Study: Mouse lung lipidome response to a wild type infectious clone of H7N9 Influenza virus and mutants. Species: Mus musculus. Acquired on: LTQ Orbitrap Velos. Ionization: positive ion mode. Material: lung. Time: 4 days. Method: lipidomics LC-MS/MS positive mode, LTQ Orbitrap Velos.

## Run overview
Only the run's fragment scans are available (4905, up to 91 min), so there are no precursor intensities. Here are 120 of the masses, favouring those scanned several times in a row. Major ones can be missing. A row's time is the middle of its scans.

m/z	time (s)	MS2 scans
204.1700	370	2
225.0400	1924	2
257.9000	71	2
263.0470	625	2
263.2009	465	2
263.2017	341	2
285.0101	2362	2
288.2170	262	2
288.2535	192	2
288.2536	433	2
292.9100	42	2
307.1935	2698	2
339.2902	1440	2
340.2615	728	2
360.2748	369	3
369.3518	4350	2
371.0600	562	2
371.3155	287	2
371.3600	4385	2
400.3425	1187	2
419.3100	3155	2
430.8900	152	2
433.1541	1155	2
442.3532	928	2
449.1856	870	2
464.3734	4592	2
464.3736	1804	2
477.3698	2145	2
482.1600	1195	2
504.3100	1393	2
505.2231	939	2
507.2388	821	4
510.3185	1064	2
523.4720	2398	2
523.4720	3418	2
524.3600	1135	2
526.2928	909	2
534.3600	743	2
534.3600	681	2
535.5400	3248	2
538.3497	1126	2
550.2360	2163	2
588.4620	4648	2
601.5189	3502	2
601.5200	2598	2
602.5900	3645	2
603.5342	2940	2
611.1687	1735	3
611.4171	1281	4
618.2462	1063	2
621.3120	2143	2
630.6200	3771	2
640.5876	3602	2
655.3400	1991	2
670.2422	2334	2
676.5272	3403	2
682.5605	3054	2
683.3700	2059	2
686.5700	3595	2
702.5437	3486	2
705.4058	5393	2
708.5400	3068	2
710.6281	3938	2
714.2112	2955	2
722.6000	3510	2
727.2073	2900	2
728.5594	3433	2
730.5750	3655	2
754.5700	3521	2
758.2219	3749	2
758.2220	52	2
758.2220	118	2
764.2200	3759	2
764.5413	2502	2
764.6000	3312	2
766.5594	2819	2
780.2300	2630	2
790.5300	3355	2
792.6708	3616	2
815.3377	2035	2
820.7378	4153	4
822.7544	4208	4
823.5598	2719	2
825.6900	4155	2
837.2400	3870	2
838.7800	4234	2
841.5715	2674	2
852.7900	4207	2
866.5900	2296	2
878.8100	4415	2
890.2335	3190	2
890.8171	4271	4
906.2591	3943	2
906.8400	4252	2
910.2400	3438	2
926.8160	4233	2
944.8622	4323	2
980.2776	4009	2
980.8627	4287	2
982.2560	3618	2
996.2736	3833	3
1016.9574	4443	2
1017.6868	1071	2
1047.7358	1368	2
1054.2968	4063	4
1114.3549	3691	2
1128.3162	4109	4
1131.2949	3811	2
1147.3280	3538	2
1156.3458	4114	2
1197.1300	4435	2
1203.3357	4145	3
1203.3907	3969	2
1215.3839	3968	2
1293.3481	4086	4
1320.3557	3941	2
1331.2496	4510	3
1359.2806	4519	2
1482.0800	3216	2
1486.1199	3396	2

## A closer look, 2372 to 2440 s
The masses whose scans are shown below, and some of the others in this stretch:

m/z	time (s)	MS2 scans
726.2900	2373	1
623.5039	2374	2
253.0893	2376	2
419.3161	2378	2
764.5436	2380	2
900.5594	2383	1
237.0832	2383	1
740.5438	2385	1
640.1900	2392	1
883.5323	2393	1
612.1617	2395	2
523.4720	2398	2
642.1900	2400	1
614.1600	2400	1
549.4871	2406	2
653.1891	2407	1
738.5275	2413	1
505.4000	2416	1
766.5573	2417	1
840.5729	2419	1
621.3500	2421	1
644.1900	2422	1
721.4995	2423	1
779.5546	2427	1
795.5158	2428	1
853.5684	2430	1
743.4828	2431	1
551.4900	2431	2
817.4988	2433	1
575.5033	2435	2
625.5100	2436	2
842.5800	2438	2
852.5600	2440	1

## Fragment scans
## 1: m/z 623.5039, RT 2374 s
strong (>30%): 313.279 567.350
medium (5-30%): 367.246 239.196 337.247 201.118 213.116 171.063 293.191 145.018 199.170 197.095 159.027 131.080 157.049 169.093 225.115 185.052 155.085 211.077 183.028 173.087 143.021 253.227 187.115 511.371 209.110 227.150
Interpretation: Composition C41H67O4+; not identified further. A better scan would help confirm this. Some main peaks are unassigned, so the spectrum may be mixed.

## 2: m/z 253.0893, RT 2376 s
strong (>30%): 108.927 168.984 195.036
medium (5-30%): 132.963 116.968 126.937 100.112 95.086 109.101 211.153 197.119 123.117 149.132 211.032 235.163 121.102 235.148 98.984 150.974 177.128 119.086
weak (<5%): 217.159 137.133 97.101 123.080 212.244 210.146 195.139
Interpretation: Fragments with one fitting formula: 149.132 C11H17+, 123.117 C9H15+, 121.102 C9H13+, 119.086 C9H11+, 109.101 C8H13+, 95.086 C7H11+. No formula scored well. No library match.

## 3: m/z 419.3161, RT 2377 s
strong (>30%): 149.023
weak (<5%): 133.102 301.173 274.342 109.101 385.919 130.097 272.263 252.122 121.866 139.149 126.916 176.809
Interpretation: C26H43O4+; most likely C26H42O4 as [M+H]+. No structure assigned.
Structure candidates for C26H42O4 [M+H]+, most likely first:
Diisononyl phthalate, CC(C)CCCCCCOC(=O)c1ccccc1C(=O)OCCCCCCC(C)C 9%
Octyl decyl phthalate, CCCCCCCCCCOC(=O)c1ccccc1C(=O)OCCCCCCCC 6%
2-O-(5-methylhexyl) 1-O-undecyl benzene-1,2-dicarboxylate, CCCCCCCCCCCOC(=O)c1ccccc1C(=O)OCCCCC(C)C 5%
1-O-dodecyl 2-O-(4-methylpentyl) benzene-1,2-dicarboxylate, CCCCCCCCCCCCOC(=O)c1ccccc1C(=O)OCCCC(C)C 5%
2-O-butan-2-yl 1-O-tetradecyl benzene-1,2-dicarboxylate, CCCCCCCCCCCCCCOC(=O)c1ccccc1C(=O)OC(C)CC 4%
none of these 71%
Peak assignments:
149.023 C8H5O3+
133.102 C10H13+

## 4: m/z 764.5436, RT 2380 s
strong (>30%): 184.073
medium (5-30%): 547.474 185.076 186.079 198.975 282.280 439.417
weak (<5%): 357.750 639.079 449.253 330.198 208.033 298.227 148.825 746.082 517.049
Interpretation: A weak lead: PS 34:0, C40H78NO10P, [M+H]+. A better scan would help confirm this.
Peak assignments:
547.474 C35H63O4+
449.253 C18H42O10P+
282.280 C18H36NO+
184.073 C5H15NO4P+

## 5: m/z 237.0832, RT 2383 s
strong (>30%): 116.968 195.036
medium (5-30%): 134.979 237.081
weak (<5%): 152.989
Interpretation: Reads as inorganic or metal-containing ion.

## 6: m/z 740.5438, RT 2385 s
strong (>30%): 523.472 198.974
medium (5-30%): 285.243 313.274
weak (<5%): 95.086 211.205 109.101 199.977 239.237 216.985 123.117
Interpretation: Ion formula probably C38H79NO10P+.
Peak assignments:
523.472 C33H63O4+
313.274 C19H37O3+
285.243 C17H33O3+
211.205 C14H27O+
109.101 C8H13+
95.086 C7H11+

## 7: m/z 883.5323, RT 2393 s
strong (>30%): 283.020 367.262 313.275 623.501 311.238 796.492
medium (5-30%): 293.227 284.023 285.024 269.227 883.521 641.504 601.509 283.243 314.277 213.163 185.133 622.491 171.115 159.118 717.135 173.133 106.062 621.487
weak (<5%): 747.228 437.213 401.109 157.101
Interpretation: Composition C47H80O13P+; not identified further.
Peak assignments:
796.492 C43H73O11P+•
437.213 C30H29O3+
313.275 C19H37O3+
311.238 C22H31O+
293.227 C22H29+
283.243 C21H31+
269.227 C20H29+
213.163 C16H21+
185.133 C14H17+
173.133 C13H17+
159.118 C12H15+
157.101 C12H13+

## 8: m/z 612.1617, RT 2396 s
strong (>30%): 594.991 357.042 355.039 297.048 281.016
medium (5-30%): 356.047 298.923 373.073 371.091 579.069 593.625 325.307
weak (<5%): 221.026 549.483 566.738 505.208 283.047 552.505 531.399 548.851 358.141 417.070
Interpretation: Reads as siloxane background ion. A better scan would help confirm this.

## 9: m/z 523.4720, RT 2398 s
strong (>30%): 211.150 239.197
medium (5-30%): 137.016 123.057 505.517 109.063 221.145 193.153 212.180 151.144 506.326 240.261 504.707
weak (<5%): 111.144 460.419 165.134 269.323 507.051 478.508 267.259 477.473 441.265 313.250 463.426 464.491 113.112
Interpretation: Composition C33H63O4+; not identified further. A better scan would help confirm this.

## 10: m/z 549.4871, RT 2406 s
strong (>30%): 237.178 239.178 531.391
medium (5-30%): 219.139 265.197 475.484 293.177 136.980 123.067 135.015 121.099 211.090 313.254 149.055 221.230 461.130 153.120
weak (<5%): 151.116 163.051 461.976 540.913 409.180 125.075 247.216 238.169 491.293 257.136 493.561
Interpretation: Composition C35H65O4+; not identified further. A better scan would help confirm this.

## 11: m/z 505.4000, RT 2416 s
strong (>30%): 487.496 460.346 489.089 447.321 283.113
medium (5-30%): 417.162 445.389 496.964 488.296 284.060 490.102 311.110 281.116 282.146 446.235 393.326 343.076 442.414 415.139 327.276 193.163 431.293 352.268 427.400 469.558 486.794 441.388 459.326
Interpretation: Ion formula probably C30H53N2O4+. A better scan would help confirm this. Some main peaks are unassigned, so the spectrum may be mixed.

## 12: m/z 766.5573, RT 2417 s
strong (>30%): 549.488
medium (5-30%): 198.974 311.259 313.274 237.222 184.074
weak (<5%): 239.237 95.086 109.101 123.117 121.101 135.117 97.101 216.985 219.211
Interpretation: Ion formula probably C40H81NO10P+.
Peak assignments:
549.488 C35H65O4+
313.274 C19H37O3+
311.259 C19H35O3+
239.237 C16H31O+
237.222 C16H29O+
184.074 C5H15NO4P+
95.086 C7H11+

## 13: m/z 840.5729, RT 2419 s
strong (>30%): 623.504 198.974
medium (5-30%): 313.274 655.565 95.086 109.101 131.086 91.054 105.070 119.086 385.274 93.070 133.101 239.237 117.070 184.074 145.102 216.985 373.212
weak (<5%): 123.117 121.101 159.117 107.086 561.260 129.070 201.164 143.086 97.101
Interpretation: Ion formula probably C46H83NO10P+.
Peak assignments:
655.565 C43H75O4+
385.274 C25H37O3+
313.274 C19H37O3+
239.237 C16H31O+
184.074 C5H15NO4P+
145.102 C11H13+
133.101 C10H13+
131.086 C10H11+
123.117 C9H15+
121.101 C9H13+
119.086 C9H11+
117.070 C9H9+
109.101 C8H13+
105.070 C8H9+
95.086 C7H11+
93.070 C7H9+
91.054 C7H7+

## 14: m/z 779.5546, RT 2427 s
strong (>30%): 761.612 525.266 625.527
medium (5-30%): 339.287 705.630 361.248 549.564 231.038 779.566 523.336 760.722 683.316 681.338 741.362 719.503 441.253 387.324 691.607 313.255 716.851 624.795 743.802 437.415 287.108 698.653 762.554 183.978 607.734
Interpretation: Ion formula probably C40H80N2O10P+.

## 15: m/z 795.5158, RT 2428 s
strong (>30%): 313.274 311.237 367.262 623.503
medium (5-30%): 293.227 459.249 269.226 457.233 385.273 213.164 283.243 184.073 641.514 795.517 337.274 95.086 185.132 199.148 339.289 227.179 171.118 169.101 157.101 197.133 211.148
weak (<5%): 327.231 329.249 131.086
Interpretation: C44H76O10P+; most likely C44H77O11P as [M+H-H2O]+. No structure assigned.
Peak assignments:
795.517 precursor
339.289 C21H39O3+
337.274 C21H37O3+
329.249 C22H33O2+
313.274 C19H37O3+
311.237 C22H31O+
293.227 C22H29+
283.243 C21H31+
269.226 C20H29+
227.179 C17H23+
213.164 C16H21+
211.148 C16H19+
199.148 C15H19+
197.133 C15H17+
185.132 C14H17+
171.118 C13H15+
169.101 C13H13+
157.101 C12H13+
131.086 C10H11+
95.086 C7H11+

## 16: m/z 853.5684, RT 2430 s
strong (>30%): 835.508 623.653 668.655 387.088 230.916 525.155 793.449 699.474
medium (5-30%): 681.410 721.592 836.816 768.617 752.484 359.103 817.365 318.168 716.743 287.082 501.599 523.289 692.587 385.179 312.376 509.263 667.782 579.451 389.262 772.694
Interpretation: Ion formula probably C46H82N2O10P+. Another ion of the same compound would help confirm this. Some main peaks are unassigned, so the spectrum may be mixed.

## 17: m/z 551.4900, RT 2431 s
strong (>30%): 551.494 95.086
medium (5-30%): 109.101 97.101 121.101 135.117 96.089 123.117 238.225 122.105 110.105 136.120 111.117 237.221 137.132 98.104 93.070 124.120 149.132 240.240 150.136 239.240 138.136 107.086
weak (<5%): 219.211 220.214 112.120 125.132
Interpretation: Fragments with one fitting formula: 149.132 C11H17+, 137.132 C10H17+, 135.117 C10H15+, 125.132 C9H17+, 123.117 C9H15+, 121.101 C9H13+, 111.117 C8H15+, 109.101 C8H13+, 107.086 C8H11+, 97.101 C7H13+, 95.086 C7H11+, 93.070 C7H9+. No formula scored well. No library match.

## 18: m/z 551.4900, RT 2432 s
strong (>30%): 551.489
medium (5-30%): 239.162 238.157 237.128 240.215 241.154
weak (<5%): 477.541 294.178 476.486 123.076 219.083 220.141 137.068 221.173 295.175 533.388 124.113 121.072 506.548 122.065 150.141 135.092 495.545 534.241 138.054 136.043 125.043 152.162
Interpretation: Fragments with one fitting formula: 135.092 C8H11N2+, 124.113 C8H14N+. No formula scored well. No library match.

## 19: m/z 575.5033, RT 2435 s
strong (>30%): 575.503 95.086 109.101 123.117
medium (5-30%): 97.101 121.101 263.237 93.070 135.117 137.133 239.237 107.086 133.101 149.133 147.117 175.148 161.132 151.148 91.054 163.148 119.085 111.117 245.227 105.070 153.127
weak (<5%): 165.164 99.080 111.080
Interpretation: Ion formula probably C37H67O4+.
Peak assignments:
575.503 precursor
263.237 C18H31O+
245.227 C18H29+
239.237 C16H31O+
175.148 C13H19+
165.164 C12H21+
163.148 C12H19+
161.132 C12H17+
153.127 C10H17O+
151.148 C11H19+
149.133 C11H17+
147.117 C11H15+
137.133 C10H17+
135.117 C10H15+
133.101 C10H13+
123.117 C9H15+
121.101 C9H13+
119.085 C9H11+
111.117 C8H15+
109.101 C8H13+
107.086 C8H11+
105.070 C8H9+
97.101 C7H13+
95.086 C7H11+
93.070 C7H9+
91.054 C7H7+

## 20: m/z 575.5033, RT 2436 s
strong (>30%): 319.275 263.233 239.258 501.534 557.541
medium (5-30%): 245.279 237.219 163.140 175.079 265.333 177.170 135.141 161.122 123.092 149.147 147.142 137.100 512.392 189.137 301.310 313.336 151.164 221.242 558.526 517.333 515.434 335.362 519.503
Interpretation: Ion formula probably C37H67O4+. Some main peaks are unassigned, so the spectrum may be mixed.

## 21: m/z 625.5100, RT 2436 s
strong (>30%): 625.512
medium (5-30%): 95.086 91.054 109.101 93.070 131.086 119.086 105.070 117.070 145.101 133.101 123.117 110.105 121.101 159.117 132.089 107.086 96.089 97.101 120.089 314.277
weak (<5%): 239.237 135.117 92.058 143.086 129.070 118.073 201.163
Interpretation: Ion formula probably C41H67O4+. What was isolated is the M+2 isotope of that ion.

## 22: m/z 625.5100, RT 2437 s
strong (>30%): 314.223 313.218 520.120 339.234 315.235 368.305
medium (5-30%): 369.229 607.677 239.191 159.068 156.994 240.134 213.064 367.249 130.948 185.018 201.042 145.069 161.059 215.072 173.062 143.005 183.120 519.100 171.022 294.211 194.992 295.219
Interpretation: Ion formula probably C41H67O4+. What was isolated is the M+2 isotope of that ion.

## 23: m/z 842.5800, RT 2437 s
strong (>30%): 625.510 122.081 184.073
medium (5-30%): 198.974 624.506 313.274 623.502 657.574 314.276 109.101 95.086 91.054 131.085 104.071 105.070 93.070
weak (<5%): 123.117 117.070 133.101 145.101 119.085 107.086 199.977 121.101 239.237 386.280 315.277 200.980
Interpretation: Fragments with one fitting formula: 131.085 C10H11+, 122.081 C4H12NO3+, 109.101 C8H13+, 105.070 C8H9+, 104.071 C4H10NO2+, 95.086 C7H11+, 93.070 C7H9+, 91.054 C7H7+. No formula scored well. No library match.

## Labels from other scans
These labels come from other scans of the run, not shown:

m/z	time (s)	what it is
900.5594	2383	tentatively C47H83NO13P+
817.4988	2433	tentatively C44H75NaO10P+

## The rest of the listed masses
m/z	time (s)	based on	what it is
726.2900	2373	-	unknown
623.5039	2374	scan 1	probably C41H67O4+ (the spectrum may be mixed)
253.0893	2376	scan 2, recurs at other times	unknown (perhaps background, or a peak's tail)
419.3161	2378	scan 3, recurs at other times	probably C26H42O4 [M+H]+ (perhaps background, or a peak's tail)
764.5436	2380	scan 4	tentatively PS 34:0, C40H78NO10P [M+H]+
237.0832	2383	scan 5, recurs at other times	probably an inorganic or metal-containing ion (perhaps background, or a peak's tail)
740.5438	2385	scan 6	tentatively C38H79NO10P+
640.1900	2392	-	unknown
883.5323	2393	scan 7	C47H80O13P+
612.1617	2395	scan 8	probably a siloxane background ion
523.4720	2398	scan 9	probably C33H63O4+
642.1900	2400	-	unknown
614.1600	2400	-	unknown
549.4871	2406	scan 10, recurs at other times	probably C35H65O4+ (perhaps background, or a peak's tail)
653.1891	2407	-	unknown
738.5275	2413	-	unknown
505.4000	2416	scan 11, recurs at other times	tentatively C30H53N2O4+ (the spectrum may be mixed) (perhaps background, or a peak's tail)
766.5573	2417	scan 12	tentatively C40H81NO10P+
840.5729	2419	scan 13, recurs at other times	tentatively C46H83NO10P+ (perhaps background, or a peak's tail)
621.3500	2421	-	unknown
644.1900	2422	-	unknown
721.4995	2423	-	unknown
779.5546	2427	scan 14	tentatively C40H80N2O10P+
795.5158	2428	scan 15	probably C44H77O11P [M+H-H2O]+
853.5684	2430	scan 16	tentatively C46H82N2O10P+ (the spectrum may be mixed)
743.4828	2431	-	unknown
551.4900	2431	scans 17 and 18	unknown
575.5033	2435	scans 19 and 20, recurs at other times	tentatively C37H67O4+ (perhaps background, or a peak's tail)
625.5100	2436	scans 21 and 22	perhaps an isotope peak of C41H67O4+
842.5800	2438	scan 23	unknown
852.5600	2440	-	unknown